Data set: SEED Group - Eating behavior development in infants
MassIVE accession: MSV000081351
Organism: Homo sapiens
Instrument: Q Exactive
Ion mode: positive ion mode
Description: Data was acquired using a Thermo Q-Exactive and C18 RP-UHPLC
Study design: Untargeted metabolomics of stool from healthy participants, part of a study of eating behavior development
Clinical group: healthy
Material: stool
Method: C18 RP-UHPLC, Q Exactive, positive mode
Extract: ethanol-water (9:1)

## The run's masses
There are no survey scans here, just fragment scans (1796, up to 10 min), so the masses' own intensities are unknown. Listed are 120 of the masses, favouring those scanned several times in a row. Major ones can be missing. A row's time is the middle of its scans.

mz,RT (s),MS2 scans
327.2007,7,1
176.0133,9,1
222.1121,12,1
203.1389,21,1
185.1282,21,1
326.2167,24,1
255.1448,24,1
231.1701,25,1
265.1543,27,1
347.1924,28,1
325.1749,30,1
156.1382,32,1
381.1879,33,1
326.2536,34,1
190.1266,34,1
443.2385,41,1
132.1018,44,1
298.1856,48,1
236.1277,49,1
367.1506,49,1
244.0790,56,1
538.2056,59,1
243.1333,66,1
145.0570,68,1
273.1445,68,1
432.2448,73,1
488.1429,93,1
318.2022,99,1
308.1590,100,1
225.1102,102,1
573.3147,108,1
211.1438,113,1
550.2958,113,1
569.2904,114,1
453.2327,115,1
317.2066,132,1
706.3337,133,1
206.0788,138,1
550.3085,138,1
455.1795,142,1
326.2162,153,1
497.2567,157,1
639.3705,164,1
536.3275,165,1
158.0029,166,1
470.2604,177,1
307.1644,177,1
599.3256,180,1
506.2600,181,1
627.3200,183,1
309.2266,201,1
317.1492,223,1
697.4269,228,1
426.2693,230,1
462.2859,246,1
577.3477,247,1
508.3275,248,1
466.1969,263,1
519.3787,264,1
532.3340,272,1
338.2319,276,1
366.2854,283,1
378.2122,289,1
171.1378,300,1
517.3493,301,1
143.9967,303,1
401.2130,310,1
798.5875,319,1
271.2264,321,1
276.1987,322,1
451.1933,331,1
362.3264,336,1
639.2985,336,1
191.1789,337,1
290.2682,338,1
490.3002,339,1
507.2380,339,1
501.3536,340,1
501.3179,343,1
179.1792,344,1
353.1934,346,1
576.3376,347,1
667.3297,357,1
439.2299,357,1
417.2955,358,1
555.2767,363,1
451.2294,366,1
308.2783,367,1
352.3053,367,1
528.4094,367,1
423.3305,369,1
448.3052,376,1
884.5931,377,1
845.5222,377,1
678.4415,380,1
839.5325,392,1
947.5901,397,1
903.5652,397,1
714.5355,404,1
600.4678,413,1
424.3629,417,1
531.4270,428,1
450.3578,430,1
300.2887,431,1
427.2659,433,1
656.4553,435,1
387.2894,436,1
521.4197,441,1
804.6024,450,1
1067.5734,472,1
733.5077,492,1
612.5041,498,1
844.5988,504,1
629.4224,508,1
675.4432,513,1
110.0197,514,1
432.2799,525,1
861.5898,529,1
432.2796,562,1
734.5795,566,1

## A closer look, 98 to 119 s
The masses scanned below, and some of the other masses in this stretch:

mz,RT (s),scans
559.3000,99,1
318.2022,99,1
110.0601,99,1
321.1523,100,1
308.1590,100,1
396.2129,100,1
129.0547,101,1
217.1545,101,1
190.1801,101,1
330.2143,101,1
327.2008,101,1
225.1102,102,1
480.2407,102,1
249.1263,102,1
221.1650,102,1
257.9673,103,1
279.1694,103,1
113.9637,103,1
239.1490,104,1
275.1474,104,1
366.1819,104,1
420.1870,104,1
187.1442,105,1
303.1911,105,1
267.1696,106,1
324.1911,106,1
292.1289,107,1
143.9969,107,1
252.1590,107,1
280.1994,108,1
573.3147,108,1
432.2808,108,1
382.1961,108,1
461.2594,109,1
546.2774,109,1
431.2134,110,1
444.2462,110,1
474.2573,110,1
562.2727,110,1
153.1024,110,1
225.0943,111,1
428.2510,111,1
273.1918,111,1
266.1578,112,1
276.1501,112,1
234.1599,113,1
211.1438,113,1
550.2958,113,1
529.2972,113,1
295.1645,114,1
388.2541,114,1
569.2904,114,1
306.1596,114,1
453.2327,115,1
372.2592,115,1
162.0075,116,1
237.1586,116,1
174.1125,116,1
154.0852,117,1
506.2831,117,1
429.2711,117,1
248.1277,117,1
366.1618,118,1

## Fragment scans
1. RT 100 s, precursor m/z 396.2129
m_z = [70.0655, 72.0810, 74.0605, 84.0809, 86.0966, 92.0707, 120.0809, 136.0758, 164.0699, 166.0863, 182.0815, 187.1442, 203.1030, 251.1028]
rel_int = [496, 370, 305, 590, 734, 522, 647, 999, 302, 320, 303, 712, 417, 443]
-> Peaks explained: 187.1442 C9H19N2O2+, 136.0758 C8H10NO+, 86.0966 C5H12N+. Tentative composition C19H30N3O6+.
Chance of each structure for C19H29N3O6 [M+H]+: Thr-Ile-Tyr, CCC(C)C(NC(=O)C(N)C(C)O)C(=O)NC(Cc1ccc(O)cc1)C(=O)O: 0.14; Leu-Thr-Tyr, CC(C)CC(N)C(=O)NC(C(=O)NC(Cc1ccc(O)cc1)C(=O)O)C(C)O: 0.07; something else: 0.79

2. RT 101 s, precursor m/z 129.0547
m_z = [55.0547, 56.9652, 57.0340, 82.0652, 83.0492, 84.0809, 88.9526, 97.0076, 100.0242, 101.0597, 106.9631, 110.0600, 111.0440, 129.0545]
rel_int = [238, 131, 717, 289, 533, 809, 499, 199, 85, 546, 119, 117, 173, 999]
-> Mass differences fit H2O to 111.0440, CO to 101.0597, CH2O2 to 83.0492, C2H2O3 to 55.0547. Fragments with one fitting formula: 111.0440 C6H7O2+, 101.0597 C5H9O2+, 83.0492 C5H7O+, 57.0340 C3H5O+, 55.0547 C4H7+.

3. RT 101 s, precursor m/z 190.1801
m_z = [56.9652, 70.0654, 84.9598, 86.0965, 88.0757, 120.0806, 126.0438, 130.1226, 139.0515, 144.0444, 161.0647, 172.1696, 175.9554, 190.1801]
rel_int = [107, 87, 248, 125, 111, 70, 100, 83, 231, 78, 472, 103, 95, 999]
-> Mass differences fit H2O to 172.1696. Ion formula C10H24NO2+; adduct and structure open.

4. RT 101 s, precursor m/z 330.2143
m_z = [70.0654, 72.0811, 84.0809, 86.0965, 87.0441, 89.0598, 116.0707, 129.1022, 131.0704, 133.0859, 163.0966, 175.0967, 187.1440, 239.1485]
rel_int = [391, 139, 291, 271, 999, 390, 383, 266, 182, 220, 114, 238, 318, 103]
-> Fragments with one fitting formula: 116.0707 C5H10NO2+, 89.0598 C4H9O2+, 87.0441 C4H7O2+, 84.0809 C5H10N+, 70.0654 C4H8N+. Possible markers: 89.0598 (polyethylene glycol unit), 84.0809 (lysine or pipecolate immonium), 70.0654 (proline immonium).

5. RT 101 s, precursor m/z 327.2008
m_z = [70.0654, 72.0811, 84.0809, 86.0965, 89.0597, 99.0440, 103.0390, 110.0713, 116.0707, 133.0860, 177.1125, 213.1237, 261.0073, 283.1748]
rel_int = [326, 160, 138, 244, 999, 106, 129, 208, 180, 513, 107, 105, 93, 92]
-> Fragments with one fitting formula: 116.0707 C5H10NO2+, 110.0713 C5H8N3+, 89.0597 C4H9O2+, 86.0965 C5H12N+, 70.0654 C4H8N+. Possible markers: 110.0713 (histidine immonium), 89.0597 (polyethylene glycol unit), 86.0965 (leucine or isoleucine immonium).

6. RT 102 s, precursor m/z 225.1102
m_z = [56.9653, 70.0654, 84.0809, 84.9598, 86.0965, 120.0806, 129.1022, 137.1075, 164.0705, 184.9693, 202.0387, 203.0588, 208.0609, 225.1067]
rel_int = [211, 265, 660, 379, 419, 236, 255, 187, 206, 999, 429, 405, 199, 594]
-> Fragments with one fitting formula: 129.1022 C6H13N2O+, 120.0806 C8H10N+, 86.0965 C5H12N+, 84.0809 C5H10N+, 70.0654 C4H8N+. Possible markers: 120.0806 (phenylalanine immonium), 86.0965 (leucine or isoleucine immonium), 84.0809 (lysine or pipecolate immonium).

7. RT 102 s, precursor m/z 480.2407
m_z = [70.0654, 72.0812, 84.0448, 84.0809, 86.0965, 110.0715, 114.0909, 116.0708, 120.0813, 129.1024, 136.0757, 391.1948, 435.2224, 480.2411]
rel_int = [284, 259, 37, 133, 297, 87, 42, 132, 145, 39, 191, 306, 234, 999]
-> Tentative composition C20H35N5NaO7+. This ion alone may not settle the call.

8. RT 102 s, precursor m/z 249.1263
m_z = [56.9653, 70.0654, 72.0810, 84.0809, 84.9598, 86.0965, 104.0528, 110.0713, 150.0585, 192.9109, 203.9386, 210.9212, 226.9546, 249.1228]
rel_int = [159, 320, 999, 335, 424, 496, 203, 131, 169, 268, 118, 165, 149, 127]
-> Fragments: 150.0585 C5H12NO2S+, 104.0528 C4H10NS+, 86.0965 C5H12N+, 84.0809 C5H10N+, 72.0810 C4H10N+, 70.0654 C4H8N+. C10H21N2O3S+; most likely C10H20N2O3S as [M+H]+. No structure assigned. Likely class: Carboxylic acids and derivatives.
Chance of each structure for C10H20N2O3S [M+H]+: CSCCC(NC(=O)C(N)C(C)C)C(=O)O: 0.12; something else: 0.88

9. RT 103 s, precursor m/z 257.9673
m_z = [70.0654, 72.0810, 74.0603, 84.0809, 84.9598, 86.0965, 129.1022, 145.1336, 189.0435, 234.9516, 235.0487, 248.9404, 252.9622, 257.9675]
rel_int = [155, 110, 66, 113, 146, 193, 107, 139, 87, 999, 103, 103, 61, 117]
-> No annotation.

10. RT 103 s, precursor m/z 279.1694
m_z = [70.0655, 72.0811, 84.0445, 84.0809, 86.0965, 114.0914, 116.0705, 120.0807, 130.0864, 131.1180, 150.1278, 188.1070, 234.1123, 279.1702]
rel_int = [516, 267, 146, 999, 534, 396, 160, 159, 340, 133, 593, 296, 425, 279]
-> Mass differences fit C2H7N to 234.1123, C3H9NO2 to 188.1070, C5H7NO3 to 150.1278. Tentative composition C15H23N2O3+.

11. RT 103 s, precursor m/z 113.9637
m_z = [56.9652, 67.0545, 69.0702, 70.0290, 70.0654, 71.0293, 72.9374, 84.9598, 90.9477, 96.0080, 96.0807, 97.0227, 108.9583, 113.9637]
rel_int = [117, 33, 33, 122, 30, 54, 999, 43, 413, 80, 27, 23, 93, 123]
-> Probably not a sample metabolite as such: iron adduct ion, FeC2H4NO+.

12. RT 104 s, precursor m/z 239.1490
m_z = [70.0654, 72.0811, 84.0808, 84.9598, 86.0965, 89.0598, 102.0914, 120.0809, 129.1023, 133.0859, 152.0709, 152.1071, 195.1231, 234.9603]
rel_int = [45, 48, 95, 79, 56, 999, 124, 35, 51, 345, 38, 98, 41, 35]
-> Fragments: 195.1231 C8H19O5+, 89.0598 C4H9O2+. Tentatively pentaethylene glycol, OCCOCCOCCOCCOCCO or a related isomer (C10H22O6, [M+H]+).
Chance of each structure for C10H22O6 [M+H]+: pentaethylene glycol, OCCOCCOCCOCCOCCO: 0.45; 2-[2-[1-[2-(2-hydroxyethoxy)ethoxy]ethoxy]ethoxy]ethanol, CC(OCCOCCO)OCCOCCO: 0.03; something else: 0.52

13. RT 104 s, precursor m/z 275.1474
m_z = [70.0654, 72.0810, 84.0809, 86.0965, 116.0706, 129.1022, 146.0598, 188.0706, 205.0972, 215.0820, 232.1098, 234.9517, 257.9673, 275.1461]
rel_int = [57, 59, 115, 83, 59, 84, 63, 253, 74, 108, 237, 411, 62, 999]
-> Fragments with one fitting formula: 129.1022 C6H13N2O+, 116.0706 C5H10NO2+, 86.0965 C5H12N+, 84.0809 C5H10N+, 72.0810 C4H10N+. Possible markers: 86.0965 (leucine or isoleucine immonium), 84.0809 (lysine or pipecolate immonium).

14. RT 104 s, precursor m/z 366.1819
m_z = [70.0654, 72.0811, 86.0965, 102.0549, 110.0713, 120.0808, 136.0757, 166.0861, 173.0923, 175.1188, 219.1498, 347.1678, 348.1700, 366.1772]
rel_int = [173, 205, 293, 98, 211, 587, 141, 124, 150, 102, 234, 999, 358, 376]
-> Fragments with one fitting formula: 120.0808 C8H10N+, 110.0713 C5H8N3+, 86.0965 C5H12N+, 72.0811 C4H10N+, 70.0654 C4H8N+. Possible markers: 120.0808 (phenylalanine immonium), 110.0713 (histidine immonium), 86.0965 (leucine or isoleucine immonium).

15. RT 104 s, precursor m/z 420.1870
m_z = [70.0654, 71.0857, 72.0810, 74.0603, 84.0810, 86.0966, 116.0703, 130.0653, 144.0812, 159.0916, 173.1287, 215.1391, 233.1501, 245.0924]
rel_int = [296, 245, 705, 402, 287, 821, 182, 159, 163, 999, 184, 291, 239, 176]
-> Fragments with one fitting formula: 159.0916 C10H11N2+, 86.0966 C5H12N+, 74.0603 C3H8NO+, 72.0810 C4H10N+, 70.0654 C4H8N+. Possible markers: 159.0916 (tryptophan immonium), 86.0966 (leucine or isoleucine immonium), 70.0654 (proline immonium). Formula candidates: C19H26N5O6+, score 0.26.

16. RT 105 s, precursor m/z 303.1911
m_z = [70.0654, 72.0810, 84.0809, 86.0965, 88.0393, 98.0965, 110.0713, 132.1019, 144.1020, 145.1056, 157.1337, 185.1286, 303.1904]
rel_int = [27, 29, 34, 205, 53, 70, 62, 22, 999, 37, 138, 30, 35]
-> Assigned ions: 144.1020 C7H14NO2+, 86.0965 C5H12N+. C14H27N2O5+; most likely C14H26N2O5 as [M+H]+. No structure assigned.

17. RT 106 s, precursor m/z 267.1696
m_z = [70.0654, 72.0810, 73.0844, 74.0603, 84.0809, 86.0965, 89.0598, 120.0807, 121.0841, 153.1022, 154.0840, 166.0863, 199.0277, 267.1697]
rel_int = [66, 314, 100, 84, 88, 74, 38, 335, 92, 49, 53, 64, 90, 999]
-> Fragments with one fitting formula: 120.0807 C8H10N+, 86.0965 C5H12N+, 84.0809 C5H10N+, 74.0603 C3H8NO+, 72.0810 C4H10N+. Possible markers: 120.0807 (phenylalanine immonium), 86.0965 (leucine or isoleucine immonium), 84.0809 (lysine or pipecolate immonium). Formula candidates: C14H23N2O3+, score 0.44.

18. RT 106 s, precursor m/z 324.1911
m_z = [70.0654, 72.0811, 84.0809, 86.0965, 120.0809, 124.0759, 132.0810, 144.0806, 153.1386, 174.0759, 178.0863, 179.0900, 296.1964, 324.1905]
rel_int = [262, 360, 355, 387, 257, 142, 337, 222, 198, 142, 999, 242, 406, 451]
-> Tentative composition C16H26N3O4+.

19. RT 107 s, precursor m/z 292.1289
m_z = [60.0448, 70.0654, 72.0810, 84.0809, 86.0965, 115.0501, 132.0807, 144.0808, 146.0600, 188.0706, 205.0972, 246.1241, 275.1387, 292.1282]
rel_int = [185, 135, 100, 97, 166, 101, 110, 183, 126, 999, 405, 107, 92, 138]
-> Mass differences fit CH2O2 to 246.1241. Likely NC(CO)C(=O)NC(Cc1c[nH]c2ccccc12)C(=O)O or a close isomer (C14H17N3O4, [M+H]+).

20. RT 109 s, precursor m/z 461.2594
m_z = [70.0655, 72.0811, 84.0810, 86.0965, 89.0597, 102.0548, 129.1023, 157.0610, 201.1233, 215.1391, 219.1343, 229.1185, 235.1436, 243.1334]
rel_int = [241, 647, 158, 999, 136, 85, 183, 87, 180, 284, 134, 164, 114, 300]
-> C20H37N4O8+; most likely C20H36N4O8 as [M+H]+. No structure assigned.

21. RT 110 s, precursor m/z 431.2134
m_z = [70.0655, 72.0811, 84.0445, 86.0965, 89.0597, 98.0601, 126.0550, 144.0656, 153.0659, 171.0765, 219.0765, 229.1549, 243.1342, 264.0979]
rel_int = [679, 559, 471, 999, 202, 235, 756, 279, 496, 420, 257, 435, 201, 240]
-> C18H31N4O8+; most likely C18H30N4O8 as [M+H]+. No structure assigned. A better scan would help confirm this.
Chance of each structure for C18H30N4O8 [M+H]+: CC(C)CC(NC(=O)C(CC(=O)O)NC(=O)C(N)CO)C(=O)N1CCCC1C(=O)O (in silico): 0.04; CC(C)CC(NC(=O)C(CO)NC(=O)C(N)CC(=O)O)C(=O)N1CCCC1C(=O)O (in silico): 0.03; CCC(C)C(NC(=O)C(CO)NC(=O)C(N)CC(=O)O)C(=O)N1CCCC1C(=O)O (in silico): 0.03; CCC(C)C(NC(=O)C(CC(=O)O)NC(=O)C(N)CO)C(=O)N1CCCC1C(=O)O (in silico): 0.03; something else: 0.87

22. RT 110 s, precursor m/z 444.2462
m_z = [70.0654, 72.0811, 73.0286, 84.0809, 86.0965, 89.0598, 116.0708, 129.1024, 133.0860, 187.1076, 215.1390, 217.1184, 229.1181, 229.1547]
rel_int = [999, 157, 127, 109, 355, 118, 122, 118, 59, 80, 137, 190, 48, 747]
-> Peaks explained: 229.1547 C11H21N2O3+, 217.1184 C9H17N2O4+, 215.1390 C10H19N2O3+, 86.0965 C5H12N+, 72.0811 C4H10N+, 70.0654 C4H8N+. C19H34N5O7+; most likely C19H33N5O7 as [M+H]+. No structure assigned.

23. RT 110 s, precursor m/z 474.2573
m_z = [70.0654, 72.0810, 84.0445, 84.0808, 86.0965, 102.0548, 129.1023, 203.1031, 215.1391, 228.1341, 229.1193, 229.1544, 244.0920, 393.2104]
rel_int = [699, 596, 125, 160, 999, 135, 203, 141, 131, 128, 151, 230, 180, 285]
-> C20H36N5O8+; most likely C20H35N5O8 as [M+H]+. No structure assigned. A better scan would help confirm this.

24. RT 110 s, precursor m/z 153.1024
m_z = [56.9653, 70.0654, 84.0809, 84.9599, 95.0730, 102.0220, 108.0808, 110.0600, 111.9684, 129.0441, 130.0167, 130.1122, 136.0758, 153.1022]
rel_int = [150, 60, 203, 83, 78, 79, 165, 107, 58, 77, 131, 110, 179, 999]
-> Ion formula C8H13N2O+; adduct and structure open.

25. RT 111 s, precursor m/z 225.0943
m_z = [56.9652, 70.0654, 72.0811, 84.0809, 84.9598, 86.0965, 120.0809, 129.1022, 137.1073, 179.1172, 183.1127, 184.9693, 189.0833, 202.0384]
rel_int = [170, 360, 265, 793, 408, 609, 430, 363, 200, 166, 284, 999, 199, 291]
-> Fragments with one fitting formula: 129.1022 C6H13N2O+, 72.0811 C4H10N+, 70.0654 C4H8N+. Possible markers: 70.0654 (proline immonium).

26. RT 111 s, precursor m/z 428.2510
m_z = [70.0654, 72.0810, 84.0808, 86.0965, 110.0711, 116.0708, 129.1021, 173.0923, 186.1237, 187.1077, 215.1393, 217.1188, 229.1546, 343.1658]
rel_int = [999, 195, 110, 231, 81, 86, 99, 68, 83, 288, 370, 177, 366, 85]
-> C19H34N5O6+; most likely C19H33N5O6 as [M+H]+. No structure assigned.
Chance of each structure for C19H33N5O6 [M+H]+: CC(C)C(NC(=O)C1CCCN1C(=O)C(NC(=O)C(N)CC(N)=O)C(C)C)C(=O)O (in silico): 0.08; CC(N)C(=O)NC(C)C(=O)NC(C)C(=O)N1CCCC1C(=O)NC(C(=O)O)C(C)C: 0.05; something else: 0.87

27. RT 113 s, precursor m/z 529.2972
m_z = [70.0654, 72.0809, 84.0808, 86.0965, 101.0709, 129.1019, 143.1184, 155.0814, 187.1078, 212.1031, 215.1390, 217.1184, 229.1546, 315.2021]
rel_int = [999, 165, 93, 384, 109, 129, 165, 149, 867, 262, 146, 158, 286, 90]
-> Tentative composition C23H41N6O8+. The call may need more than this one scan.

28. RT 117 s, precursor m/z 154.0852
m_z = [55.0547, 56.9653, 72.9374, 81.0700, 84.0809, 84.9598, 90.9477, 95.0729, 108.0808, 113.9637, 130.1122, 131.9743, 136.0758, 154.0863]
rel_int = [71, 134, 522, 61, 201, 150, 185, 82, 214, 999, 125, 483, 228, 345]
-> Mass differences fit H2O to 136.0758, CH2O2 to 108.0808. Tentative composition C8H12NO2+. A better scan would help confirm this. Much of the strong signal is not assigned to this ion.

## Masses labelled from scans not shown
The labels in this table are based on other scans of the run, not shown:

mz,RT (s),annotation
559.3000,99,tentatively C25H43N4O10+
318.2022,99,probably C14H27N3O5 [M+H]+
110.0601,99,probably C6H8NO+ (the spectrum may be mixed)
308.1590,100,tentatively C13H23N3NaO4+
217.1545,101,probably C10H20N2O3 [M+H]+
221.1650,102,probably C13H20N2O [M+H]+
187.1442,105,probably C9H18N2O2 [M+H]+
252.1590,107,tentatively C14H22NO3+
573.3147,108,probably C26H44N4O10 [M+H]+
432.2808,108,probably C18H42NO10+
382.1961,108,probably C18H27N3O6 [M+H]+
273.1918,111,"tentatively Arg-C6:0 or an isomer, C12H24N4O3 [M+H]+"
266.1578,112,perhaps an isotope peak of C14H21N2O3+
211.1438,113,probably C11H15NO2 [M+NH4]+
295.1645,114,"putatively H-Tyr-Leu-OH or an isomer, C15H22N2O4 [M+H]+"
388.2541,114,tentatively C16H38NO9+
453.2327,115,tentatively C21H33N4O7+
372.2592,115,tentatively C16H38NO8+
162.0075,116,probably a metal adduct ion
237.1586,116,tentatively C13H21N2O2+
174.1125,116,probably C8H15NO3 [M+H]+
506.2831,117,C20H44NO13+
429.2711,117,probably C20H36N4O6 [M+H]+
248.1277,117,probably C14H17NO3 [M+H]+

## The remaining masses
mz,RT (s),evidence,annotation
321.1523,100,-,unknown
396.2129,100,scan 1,tentatively C19H30N3O6+
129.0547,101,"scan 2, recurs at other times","unknown (perhaps background, or a peak's tail)"
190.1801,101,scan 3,probably C10H24NO2+
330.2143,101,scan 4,unknown
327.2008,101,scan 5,unknown
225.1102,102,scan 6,unknown
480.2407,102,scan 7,tentatively C20H35N5NaO7+
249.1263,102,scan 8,probably C10H20N2O3S [M+H]+
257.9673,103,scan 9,unknown
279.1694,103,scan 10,tentatively C15H23N2O3+
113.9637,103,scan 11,probably an iron adduct ion
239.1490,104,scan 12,"tentatively pentaethylene glycol or an isomer, C10H22O6 [M+H]+, usually a lab contaminant"
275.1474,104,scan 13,unknown
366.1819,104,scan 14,unknown
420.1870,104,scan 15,unknown
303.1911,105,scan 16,probably C14H26N2O5 [M+H]+
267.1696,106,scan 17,unknown
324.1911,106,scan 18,tentatively C16H26N3O4+
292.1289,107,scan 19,"likely NC(CO)C(=O)NC(Cc1c[nH]c2ccccc12)C(=O)O or an isomer, C14H17N3O4 [M+H]+"
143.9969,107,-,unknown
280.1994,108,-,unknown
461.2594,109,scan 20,probably C20H36N4O8 [M+H]+
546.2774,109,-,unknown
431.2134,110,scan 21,probably C18H30N4O8 [M+H]+
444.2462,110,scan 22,probably C19H33N5O7 [M+H]+
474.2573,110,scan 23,probably C20H35N5O8 [M+H]+
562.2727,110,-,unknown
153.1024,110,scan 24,C8H13N2O+
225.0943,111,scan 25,unknown
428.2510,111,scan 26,probably C19H33N5O6 [M+H]+
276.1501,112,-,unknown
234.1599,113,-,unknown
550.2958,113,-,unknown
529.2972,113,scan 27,tentatively C23H41N6O8+
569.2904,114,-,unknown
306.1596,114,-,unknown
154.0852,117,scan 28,tentatively C8H12NO2+ (the spectrum may be mixed)
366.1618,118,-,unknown